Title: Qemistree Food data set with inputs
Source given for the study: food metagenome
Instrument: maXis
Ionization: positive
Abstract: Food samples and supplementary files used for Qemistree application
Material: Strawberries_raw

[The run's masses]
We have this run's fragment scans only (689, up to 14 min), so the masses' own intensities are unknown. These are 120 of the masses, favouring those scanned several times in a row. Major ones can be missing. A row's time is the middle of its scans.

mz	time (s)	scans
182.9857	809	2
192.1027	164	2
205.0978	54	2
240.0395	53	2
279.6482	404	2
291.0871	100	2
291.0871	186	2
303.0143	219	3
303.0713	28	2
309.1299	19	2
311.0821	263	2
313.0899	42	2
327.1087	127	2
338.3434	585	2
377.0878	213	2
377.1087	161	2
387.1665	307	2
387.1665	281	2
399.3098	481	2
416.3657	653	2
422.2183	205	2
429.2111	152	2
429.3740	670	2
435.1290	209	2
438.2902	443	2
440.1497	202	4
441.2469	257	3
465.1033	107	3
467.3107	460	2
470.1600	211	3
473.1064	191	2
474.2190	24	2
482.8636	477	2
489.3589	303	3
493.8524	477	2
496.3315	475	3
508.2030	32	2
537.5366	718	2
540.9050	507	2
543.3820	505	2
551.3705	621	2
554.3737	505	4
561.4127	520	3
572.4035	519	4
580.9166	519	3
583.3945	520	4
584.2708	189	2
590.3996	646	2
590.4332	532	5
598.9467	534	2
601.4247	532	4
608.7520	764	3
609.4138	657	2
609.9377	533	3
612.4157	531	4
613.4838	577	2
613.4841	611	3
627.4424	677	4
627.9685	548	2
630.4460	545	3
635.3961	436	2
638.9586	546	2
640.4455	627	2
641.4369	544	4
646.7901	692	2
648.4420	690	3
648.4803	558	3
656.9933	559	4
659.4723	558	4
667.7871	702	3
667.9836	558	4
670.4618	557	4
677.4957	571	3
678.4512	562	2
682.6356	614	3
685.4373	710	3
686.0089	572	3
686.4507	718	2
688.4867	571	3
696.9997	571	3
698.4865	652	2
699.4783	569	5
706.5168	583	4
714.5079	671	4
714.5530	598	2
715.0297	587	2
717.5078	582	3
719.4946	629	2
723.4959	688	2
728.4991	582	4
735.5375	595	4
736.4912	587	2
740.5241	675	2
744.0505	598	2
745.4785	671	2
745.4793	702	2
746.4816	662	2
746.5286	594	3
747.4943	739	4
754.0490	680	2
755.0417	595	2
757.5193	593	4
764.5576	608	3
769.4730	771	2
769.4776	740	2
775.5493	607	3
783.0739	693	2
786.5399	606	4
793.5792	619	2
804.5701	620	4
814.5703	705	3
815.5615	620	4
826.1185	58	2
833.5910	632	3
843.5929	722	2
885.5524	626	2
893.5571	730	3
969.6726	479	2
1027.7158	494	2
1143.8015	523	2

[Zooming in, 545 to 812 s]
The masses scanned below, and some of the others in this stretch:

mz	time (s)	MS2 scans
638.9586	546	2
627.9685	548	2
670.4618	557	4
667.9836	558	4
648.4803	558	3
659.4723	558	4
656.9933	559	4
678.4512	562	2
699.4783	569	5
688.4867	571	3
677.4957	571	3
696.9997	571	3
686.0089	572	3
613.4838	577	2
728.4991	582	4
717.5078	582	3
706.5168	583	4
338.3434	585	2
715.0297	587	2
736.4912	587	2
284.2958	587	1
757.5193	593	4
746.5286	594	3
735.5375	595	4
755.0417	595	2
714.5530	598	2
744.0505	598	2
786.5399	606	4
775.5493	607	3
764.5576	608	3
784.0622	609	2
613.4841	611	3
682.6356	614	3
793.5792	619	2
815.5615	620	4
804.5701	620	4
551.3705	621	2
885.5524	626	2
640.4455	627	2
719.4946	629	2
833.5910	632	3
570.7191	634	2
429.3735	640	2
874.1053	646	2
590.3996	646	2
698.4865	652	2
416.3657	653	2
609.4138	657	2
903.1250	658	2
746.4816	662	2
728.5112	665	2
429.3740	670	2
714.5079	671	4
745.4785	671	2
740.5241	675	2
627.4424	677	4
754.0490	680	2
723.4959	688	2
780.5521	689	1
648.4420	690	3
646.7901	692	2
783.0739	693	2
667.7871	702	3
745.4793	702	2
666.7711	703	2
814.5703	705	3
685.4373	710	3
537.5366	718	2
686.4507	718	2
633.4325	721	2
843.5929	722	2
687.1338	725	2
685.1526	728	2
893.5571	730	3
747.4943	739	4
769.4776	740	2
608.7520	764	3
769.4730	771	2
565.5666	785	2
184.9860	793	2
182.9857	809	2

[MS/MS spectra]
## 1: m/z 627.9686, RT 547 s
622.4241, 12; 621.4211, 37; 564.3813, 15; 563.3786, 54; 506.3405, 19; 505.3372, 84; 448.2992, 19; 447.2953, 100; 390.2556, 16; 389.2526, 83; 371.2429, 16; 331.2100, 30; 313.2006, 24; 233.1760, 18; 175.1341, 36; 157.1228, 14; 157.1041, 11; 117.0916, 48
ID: Low-mass fragments fit 157.1228 C9H17O2+, 117.0916 C6H13O2+.

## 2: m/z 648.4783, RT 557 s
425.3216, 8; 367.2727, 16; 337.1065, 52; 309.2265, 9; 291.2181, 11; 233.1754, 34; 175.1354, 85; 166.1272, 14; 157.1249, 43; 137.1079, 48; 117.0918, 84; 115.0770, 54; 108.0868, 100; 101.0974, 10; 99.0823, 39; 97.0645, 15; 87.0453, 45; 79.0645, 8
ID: Low-mass fragments fit 137.1079 C8H13N2+, 117.0918 C6H13O2+.

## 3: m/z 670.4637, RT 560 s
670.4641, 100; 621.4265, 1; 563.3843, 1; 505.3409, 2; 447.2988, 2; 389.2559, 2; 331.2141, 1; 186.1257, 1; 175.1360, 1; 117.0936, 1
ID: Ranked ion formulas (unconfirmed): C35H64N3O9+ 0.10.

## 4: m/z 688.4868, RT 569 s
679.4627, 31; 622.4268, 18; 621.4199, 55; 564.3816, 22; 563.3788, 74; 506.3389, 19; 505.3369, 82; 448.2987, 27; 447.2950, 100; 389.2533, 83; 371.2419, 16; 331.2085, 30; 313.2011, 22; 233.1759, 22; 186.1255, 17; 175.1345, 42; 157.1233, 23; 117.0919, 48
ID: Low-mass fragments fit 157.1233 C9H17O2+, 117.0919 C6H13O2+.

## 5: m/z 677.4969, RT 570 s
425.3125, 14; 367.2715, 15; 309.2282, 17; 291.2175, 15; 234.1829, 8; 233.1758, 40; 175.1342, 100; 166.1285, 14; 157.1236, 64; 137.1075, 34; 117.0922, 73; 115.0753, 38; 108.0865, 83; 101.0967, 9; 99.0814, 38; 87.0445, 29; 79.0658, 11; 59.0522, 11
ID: Low-mass fragments fit 157.1236 C9H17O2+, 137.1075 C8H13N2+, 101.0967 C6H13O+, 99.0814 C6H11O+, 87.0445 C4H7O2+.

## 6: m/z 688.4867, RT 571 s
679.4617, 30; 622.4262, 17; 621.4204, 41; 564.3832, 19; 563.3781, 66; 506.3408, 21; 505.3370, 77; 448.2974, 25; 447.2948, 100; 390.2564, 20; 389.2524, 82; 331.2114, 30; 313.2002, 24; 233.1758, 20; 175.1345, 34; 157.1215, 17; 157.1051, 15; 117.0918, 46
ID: Low-mass fragments fit 117.0918 C6H13O2+.

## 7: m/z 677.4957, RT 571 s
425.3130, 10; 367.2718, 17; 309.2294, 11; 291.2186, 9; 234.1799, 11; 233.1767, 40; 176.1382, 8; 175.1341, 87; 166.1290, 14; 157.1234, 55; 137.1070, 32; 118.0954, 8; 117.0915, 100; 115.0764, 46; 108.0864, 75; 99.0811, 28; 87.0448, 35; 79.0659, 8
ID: Low-mass fragments fit 157.1234 C9H17O2+, 137.1070 C8H13N2+, 117.0915 C6H13O2+, 115.0764 C6H11O2+, 99.0811 C6H11O+, 87.0448 C4H7O2+.

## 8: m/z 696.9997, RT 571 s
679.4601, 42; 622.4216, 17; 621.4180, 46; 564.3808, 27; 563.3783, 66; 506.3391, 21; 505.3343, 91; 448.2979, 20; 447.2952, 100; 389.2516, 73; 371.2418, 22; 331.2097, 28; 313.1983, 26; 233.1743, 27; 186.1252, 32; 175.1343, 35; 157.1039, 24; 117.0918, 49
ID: Low-mass fragments fit 117.0918 C6H13O2+.

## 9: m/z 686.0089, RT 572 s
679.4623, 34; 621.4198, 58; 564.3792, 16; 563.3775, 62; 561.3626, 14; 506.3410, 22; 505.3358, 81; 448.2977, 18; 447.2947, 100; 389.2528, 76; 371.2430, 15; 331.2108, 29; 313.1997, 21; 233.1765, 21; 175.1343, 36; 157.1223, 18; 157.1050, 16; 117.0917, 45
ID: Low-mass fragments fit 117.0917 C6H13O2+.

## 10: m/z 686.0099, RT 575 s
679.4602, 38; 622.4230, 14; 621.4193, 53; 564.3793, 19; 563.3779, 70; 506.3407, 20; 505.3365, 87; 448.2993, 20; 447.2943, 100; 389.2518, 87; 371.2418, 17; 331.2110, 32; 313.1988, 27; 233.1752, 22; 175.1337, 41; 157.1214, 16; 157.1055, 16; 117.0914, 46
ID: Low-mass fragments fit 117.0914 C6H13O2+.

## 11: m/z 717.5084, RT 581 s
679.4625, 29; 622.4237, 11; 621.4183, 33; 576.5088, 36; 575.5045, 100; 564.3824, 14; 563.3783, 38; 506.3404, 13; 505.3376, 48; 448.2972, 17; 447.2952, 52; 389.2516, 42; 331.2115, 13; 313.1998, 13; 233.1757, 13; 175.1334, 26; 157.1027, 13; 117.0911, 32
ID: Unknown.

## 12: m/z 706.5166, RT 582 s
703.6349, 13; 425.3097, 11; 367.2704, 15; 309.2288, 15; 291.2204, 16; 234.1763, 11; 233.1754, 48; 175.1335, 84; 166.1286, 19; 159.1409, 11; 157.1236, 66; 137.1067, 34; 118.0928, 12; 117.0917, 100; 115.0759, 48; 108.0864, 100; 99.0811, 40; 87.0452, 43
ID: Low-mass fragments fit 157.1236 C9H17O2+, 117.0917 C6H13O2+, 115.0759 C6H11O2+, 99.0811 C6H11O+.

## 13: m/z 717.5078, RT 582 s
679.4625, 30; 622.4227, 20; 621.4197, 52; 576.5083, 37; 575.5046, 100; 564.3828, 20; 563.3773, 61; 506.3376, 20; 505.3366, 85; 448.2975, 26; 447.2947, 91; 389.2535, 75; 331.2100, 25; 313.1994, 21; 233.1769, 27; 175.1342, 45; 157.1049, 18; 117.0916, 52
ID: Low-mass fragments fit 117.0916 C6H13O2+.

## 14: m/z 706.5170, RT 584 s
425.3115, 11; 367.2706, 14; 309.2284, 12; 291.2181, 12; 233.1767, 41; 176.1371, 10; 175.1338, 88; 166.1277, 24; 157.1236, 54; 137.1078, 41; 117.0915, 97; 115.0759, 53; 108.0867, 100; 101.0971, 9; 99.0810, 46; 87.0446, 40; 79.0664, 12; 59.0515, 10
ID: Low-mass fragments fit 157.1236 C9H17O2+, 137.1078 C8H13N2+, 117.0915 C6H13O2+, 115.0759 C6H11O2+, 101.0971 C6H13O+, 99.0810 C6H11O+, 87.0446 C4H7O2+.

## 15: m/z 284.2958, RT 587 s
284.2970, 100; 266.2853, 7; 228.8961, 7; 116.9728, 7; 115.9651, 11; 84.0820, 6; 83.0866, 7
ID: Ion formula probably C18H38NO+.

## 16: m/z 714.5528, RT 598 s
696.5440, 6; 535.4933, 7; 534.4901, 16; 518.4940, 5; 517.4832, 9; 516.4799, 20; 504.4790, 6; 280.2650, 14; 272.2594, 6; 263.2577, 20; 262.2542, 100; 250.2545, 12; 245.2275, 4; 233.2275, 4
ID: Tentatively the lipid HexCer 34:2;O3 (C40H75NO9, [M+H]+).
Peaks: 250.2545 C17H32N+ | 262.2542 C18H32N+ | 272.2594 C16H34NO2+ | 280.2650 C18H34NO+ | 504.4790 C33H62NO2+ | 516.4799 C34H62NO2+ | 518.4940 C34H64NO2+ | 534.4901 C34H64NO3+ | 696.5440 C40H74NO8+ (H2O lost)

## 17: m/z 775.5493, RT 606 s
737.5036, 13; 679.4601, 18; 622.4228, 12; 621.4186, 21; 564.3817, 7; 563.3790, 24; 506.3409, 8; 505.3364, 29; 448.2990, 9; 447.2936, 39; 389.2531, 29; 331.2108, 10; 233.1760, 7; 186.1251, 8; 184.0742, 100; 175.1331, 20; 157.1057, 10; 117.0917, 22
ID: Low-mass fragments fit 117.0917 C6H13O2+.

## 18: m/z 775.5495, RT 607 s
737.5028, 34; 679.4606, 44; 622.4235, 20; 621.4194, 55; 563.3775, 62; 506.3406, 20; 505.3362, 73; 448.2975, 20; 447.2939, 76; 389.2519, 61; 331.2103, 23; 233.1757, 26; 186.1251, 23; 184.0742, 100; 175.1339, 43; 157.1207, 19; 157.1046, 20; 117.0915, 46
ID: Low-mass fragments fit 117.0915 C6H13O2+.

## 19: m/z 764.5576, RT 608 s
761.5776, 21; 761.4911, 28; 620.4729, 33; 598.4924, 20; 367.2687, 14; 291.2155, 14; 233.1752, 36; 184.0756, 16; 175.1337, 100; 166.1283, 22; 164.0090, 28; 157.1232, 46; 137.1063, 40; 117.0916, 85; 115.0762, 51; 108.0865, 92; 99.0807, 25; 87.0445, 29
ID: Low-mass fragments fit 157.1232 C9H17O2+, 117.0916 C6H13O2+, 115.0762 C6H11O2+, 99.0807 C6H11O+, 87.0445 C4H7O2+.

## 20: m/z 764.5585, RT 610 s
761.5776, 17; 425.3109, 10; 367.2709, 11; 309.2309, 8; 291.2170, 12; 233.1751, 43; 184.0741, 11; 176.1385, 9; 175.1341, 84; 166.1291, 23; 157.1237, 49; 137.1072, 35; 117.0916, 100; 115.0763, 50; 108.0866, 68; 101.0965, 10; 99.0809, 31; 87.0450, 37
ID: Low-mass fragments fit 137.1072 C8H13N2+, 117.0916 C6H13O2+, 115.0763 C6H11O2+, 101.0965 C6H13O+, 99.0809 C6H11O+, 87.0450 C4H7O2+.

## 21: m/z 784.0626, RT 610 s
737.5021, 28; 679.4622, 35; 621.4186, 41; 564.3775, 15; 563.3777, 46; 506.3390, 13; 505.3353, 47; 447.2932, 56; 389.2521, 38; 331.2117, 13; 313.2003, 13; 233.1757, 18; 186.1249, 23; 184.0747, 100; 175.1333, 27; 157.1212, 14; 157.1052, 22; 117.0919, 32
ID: Low-mass fragments fit 117.0919 C6H13O2+.

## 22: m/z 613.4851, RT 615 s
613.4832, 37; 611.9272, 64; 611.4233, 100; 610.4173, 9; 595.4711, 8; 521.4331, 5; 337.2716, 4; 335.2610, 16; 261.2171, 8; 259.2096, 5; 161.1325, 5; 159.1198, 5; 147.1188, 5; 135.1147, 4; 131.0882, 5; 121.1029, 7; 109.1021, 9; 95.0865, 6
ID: The ion is C39H65O5+. A better scan would help confirm this. Much of the strong signal is not assigned to this ion.

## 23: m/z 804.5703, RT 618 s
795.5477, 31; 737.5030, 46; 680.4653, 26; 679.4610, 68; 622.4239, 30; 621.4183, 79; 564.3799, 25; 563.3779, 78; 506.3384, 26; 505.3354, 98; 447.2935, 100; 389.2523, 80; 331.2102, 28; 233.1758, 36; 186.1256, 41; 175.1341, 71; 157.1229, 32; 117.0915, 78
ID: Low-mass fragments fit 157.1229 C9H17O2+, 117.0915 C6H13O2+.

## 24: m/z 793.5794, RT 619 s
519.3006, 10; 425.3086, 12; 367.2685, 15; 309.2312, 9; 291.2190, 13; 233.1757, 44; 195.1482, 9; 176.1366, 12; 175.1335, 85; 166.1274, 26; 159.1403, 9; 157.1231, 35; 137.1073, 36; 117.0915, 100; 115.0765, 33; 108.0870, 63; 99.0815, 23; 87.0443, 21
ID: Low-mass fragments fit 157.1231 C9H17O2+, 137.1073 C8H13N2+, 117.0915 C6H13O2+, 115.0765 C6H11O2+, 99.0815 C6H11O+, 87.0443 C4H7O2+.

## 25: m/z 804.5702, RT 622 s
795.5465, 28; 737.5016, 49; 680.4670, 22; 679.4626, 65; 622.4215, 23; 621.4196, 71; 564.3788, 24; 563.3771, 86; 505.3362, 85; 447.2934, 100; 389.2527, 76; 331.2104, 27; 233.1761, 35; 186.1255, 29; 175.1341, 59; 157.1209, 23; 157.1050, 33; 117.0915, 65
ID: Low-mass fragments fit 117.0915 C6H13O2+.

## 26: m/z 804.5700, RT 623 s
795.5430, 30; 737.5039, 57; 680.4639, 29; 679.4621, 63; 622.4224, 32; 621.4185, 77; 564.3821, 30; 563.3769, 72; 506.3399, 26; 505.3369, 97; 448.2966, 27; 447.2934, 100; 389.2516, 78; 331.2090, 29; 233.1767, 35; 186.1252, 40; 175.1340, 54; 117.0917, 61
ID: Low-mass fragments fit 117.0917 C6H13O2+.

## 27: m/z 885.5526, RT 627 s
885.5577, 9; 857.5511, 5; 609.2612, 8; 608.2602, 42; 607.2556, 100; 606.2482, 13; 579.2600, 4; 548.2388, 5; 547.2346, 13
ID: Ion C55H73N4O6+, likely [M+H]+ of C55H72N4O6; structure open. Likely class: Tetrapyrroles and derivatives.
Peaks: 547.2346 C33H31N4O4+ | 579.2600 C34H35N4O5+ | 606.2482 C35H34N4O6+• | 607.2556 C35H35N4O6+ | 885.5577 C55H73N4O6+ precursor

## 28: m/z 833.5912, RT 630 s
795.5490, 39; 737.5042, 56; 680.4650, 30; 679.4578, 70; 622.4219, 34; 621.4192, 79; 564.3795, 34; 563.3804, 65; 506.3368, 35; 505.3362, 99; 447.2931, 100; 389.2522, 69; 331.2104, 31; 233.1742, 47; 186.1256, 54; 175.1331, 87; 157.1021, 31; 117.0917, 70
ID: Low-mass fragments fit 157.1021 C12H13+, 117.0917 C6H13O2+.

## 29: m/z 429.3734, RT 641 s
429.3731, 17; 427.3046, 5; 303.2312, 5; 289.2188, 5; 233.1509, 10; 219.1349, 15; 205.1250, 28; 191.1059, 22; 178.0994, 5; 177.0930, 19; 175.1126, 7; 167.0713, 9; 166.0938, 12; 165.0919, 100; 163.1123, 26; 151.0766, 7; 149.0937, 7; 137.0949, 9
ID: Ion formula probably C29H49O2+. This spectrum alone may not be enough to confirm it.
Structure candidates for C29H48O2 [M+H]+, most likely first: 19% CCC(CCC(C)C1CCC2C3C(=O)C=C4CC(O)CCC4(C)C3CCC12C)C(C)C | 3% Stigmastane-3,6-dione, CCC(CCC(C)C1CCC2C3CC(=O)C4CC(=O)CCC4(C)C3CCC12C)C(C)C | 3% CCC(CCC(C)C1CCC2C3C(C=O)=C4CC(O)CCC4(C)C3CCC12C)C(C)C | 75% something else
Peaks: 151.0766 C9H11O2+ | 163.1123 C11H15O+ | 165.0919 C10H13O2+ | 175.1126 C12H15O+ | 429.3731 C29H49O2+ precursor

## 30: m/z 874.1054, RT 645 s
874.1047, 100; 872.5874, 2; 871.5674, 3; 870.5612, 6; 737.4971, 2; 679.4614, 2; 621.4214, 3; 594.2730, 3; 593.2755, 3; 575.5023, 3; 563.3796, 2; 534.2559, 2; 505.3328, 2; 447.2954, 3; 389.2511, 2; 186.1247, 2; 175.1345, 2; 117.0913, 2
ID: Low-mass fragments fit 117.0913 C6H13O2+.

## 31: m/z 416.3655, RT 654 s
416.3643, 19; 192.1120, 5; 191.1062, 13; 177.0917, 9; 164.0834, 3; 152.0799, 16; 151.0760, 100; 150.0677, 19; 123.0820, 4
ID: Ranked ion formulas (unconfirmed): C24H51NO2P+ 0.09.

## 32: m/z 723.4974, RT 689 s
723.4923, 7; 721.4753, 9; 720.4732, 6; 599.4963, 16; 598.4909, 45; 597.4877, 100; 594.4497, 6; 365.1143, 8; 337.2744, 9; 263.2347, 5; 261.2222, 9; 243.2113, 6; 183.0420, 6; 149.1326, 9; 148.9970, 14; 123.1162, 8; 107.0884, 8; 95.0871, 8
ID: Ion C41H72O8P+, likely [M+H]+ of C41H71O8P; structure open.

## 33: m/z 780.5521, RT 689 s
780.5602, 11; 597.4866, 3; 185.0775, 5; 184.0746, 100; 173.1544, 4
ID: phosphatidylcholine; PC 36:5; C44H78NO8P; [M+H]+. Only the total of carbons and double bonds is known.
Peaks: 173.1544 C10H21O2+ | 184.0746 C5H15NO4P+ | 780.5602 C44H79NO8P+ precursor

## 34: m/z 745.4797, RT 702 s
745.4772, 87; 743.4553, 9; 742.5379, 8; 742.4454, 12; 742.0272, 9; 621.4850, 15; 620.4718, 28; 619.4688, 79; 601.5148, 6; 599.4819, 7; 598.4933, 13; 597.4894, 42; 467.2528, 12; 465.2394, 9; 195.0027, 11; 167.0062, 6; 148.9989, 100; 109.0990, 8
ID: Ion C41H71NaO8P+, likely [M+Na]+ of C41H71O8P; structure open.

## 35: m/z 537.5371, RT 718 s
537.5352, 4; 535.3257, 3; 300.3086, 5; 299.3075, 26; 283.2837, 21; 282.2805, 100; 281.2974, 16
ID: [M+H]+ of C34H68N2O2; a weak lead is N-[2-(hexadecanoylamino)ethyl]hexadecanamide, CCCCCCCCCCCCCCCC(=O)NCCNC(=O)CCCCCCCCCCCCCCC or something close to it. Likely class: Fatty Acyls.
Peaks: 281.2974 C18H37N2+ | 282.2805 C18H36NO+ | 299.3075 C18H39N2O+ | 537.5352 C34H69N2O2+ precursor

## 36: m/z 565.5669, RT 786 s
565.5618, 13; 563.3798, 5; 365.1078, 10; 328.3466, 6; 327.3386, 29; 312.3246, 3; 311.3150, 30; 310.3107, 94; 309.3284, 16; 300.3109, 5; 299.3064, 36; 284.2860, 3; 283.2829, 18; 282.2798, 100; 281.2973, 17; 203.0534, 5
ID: [M+H]+ of C36H72N2O2; probably N-[2-(hexadecanoylamino)ethyl]octadecanamide, CCCCCCCCCCCCCCCCCC(=O)NCCNC(=O)CCCCCCCCCCCCCCC or a near isomer. Likely class: Fatty Acyls.
Peaks: 281.2973 C18H37N2+ | 282.2798 C18H36NO+ | 299.3064 C18H39N2O+ | 309.3284 C20H41N2+ | 310.3107 C20H40NO+ | 327.3386 C20H43N2O+

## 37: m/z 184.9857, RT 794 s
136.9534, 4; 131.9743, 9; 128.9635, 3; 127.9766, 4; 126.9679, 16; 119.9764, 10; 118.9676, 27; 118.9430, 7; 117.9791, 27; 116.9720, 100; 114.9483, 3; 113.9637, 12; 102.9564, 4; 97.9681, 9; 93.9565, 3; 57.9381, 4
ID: Reads as inorganic or metal-containing ion.

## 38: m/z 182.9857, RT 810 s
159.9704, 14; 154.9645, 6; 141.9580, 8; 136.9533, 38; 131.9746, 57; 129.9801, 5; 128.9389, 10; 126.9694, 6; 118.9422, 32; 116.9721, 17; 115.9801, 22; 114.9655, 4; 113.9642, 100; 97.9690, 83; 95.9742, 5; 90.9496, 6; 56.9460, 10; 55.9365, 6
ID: Reads as inorganic or metal-containing ion.

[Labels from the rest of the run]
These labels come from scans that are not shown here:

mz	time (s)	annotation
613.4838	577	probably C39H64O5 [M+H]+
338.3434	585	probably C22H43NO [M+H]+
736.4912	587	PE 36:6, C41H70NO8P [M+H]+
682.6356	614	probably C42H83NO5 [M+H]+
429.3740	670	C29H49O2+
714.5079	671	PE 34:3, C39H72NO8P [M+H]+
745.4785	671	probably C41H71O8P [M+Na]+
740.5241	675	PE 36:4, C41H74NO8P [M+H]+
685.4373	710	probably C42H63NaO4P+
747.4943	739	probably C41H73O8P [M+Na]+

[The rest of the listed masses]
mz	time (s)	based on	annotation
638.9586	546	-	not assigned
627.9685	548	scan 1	not assigned
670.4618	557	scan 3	not assigned
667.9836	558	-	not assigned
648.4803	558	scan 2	not assigned
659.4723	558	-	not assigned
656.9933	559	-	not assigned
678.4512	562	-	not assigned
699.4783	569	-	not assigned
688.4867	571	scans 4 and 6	not assigned
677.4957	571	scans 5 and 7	not assigned
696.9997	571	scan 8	not assigned
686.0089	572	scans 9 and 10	not assigned
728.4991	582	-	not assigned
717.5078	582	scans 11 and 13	not assigned
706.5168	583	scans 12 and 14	not assigned
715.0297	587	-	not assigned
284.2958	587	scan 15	tentatively C18H38NO+
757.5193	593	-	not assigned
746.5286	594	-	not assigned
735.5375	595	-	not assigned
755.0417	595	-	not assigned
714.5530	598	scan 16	tentatively HexCer 34:2;O3, C40H75NO9 [M+H]+
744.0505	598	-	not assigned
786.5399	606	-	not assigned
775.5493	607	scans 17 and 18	not assigned
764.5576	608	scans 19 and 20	not assigned
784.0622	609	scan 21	not assigned
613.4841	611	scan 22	probably C39H65O5+ (the spectrum may be mixed)
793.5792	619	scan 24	not assigned
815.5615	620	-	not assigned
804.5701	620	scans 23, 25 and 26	not assigned
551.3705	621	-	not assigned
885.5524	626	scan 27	probably C55H72N4O6 [M+H]+
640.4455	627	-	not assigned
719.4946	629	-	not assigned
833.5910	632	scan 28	not assigned
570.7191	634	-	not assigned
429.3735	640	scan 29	tentatively C29H49O2+
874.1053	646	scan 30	not assigned
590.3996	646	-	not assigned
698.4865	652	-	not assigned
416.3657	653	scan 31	not assigned
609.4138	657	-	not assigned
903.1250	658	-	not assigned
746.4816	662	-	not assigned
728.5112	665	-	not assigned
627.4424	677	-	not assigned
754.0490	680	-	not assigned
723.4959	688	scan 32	probably C41H71O8P [M+H]+
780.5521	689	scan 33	PC 36:5, C44H78NO8P [M+H]+
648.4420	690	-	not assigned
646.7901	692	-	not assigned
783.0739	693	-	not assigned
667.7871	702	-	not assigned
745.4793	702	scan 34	probably C41H71O8P [M+Na]+
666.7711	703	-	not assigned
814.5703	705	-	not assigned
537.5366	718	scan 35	tentatively N-[2-(hexadecanoylamino)ethyl]hexadecanamide or an isomer, C34H68N2O2 [M+H]+, usually a lab contaminant
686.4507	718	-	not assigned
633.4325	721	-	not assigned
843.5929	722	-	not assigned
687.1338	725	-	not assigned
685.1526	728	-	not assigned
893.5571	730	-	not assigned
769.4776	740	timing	probably [M+2Na-H]+ of the molecule that gives 747.4943 (C41H73O8P)
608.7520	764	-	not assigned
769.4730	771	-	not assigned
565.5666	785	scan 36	likely N-[2-(hexadecanoylamino)ethyl]octadecanamide or an isomer, C36H72N2O2 [M+H]+, usually a lab contaminant
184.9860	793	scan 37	probably an inorganic or metal-containing ion
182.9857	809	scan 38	probably an inorganic or metal-containing ion

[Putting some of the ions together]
- At 739 s, 2 masses probably come from one molecule, C41H73O8P: 747.4943 [M+Na]+ and 769.4776 [M+2Na-H]+.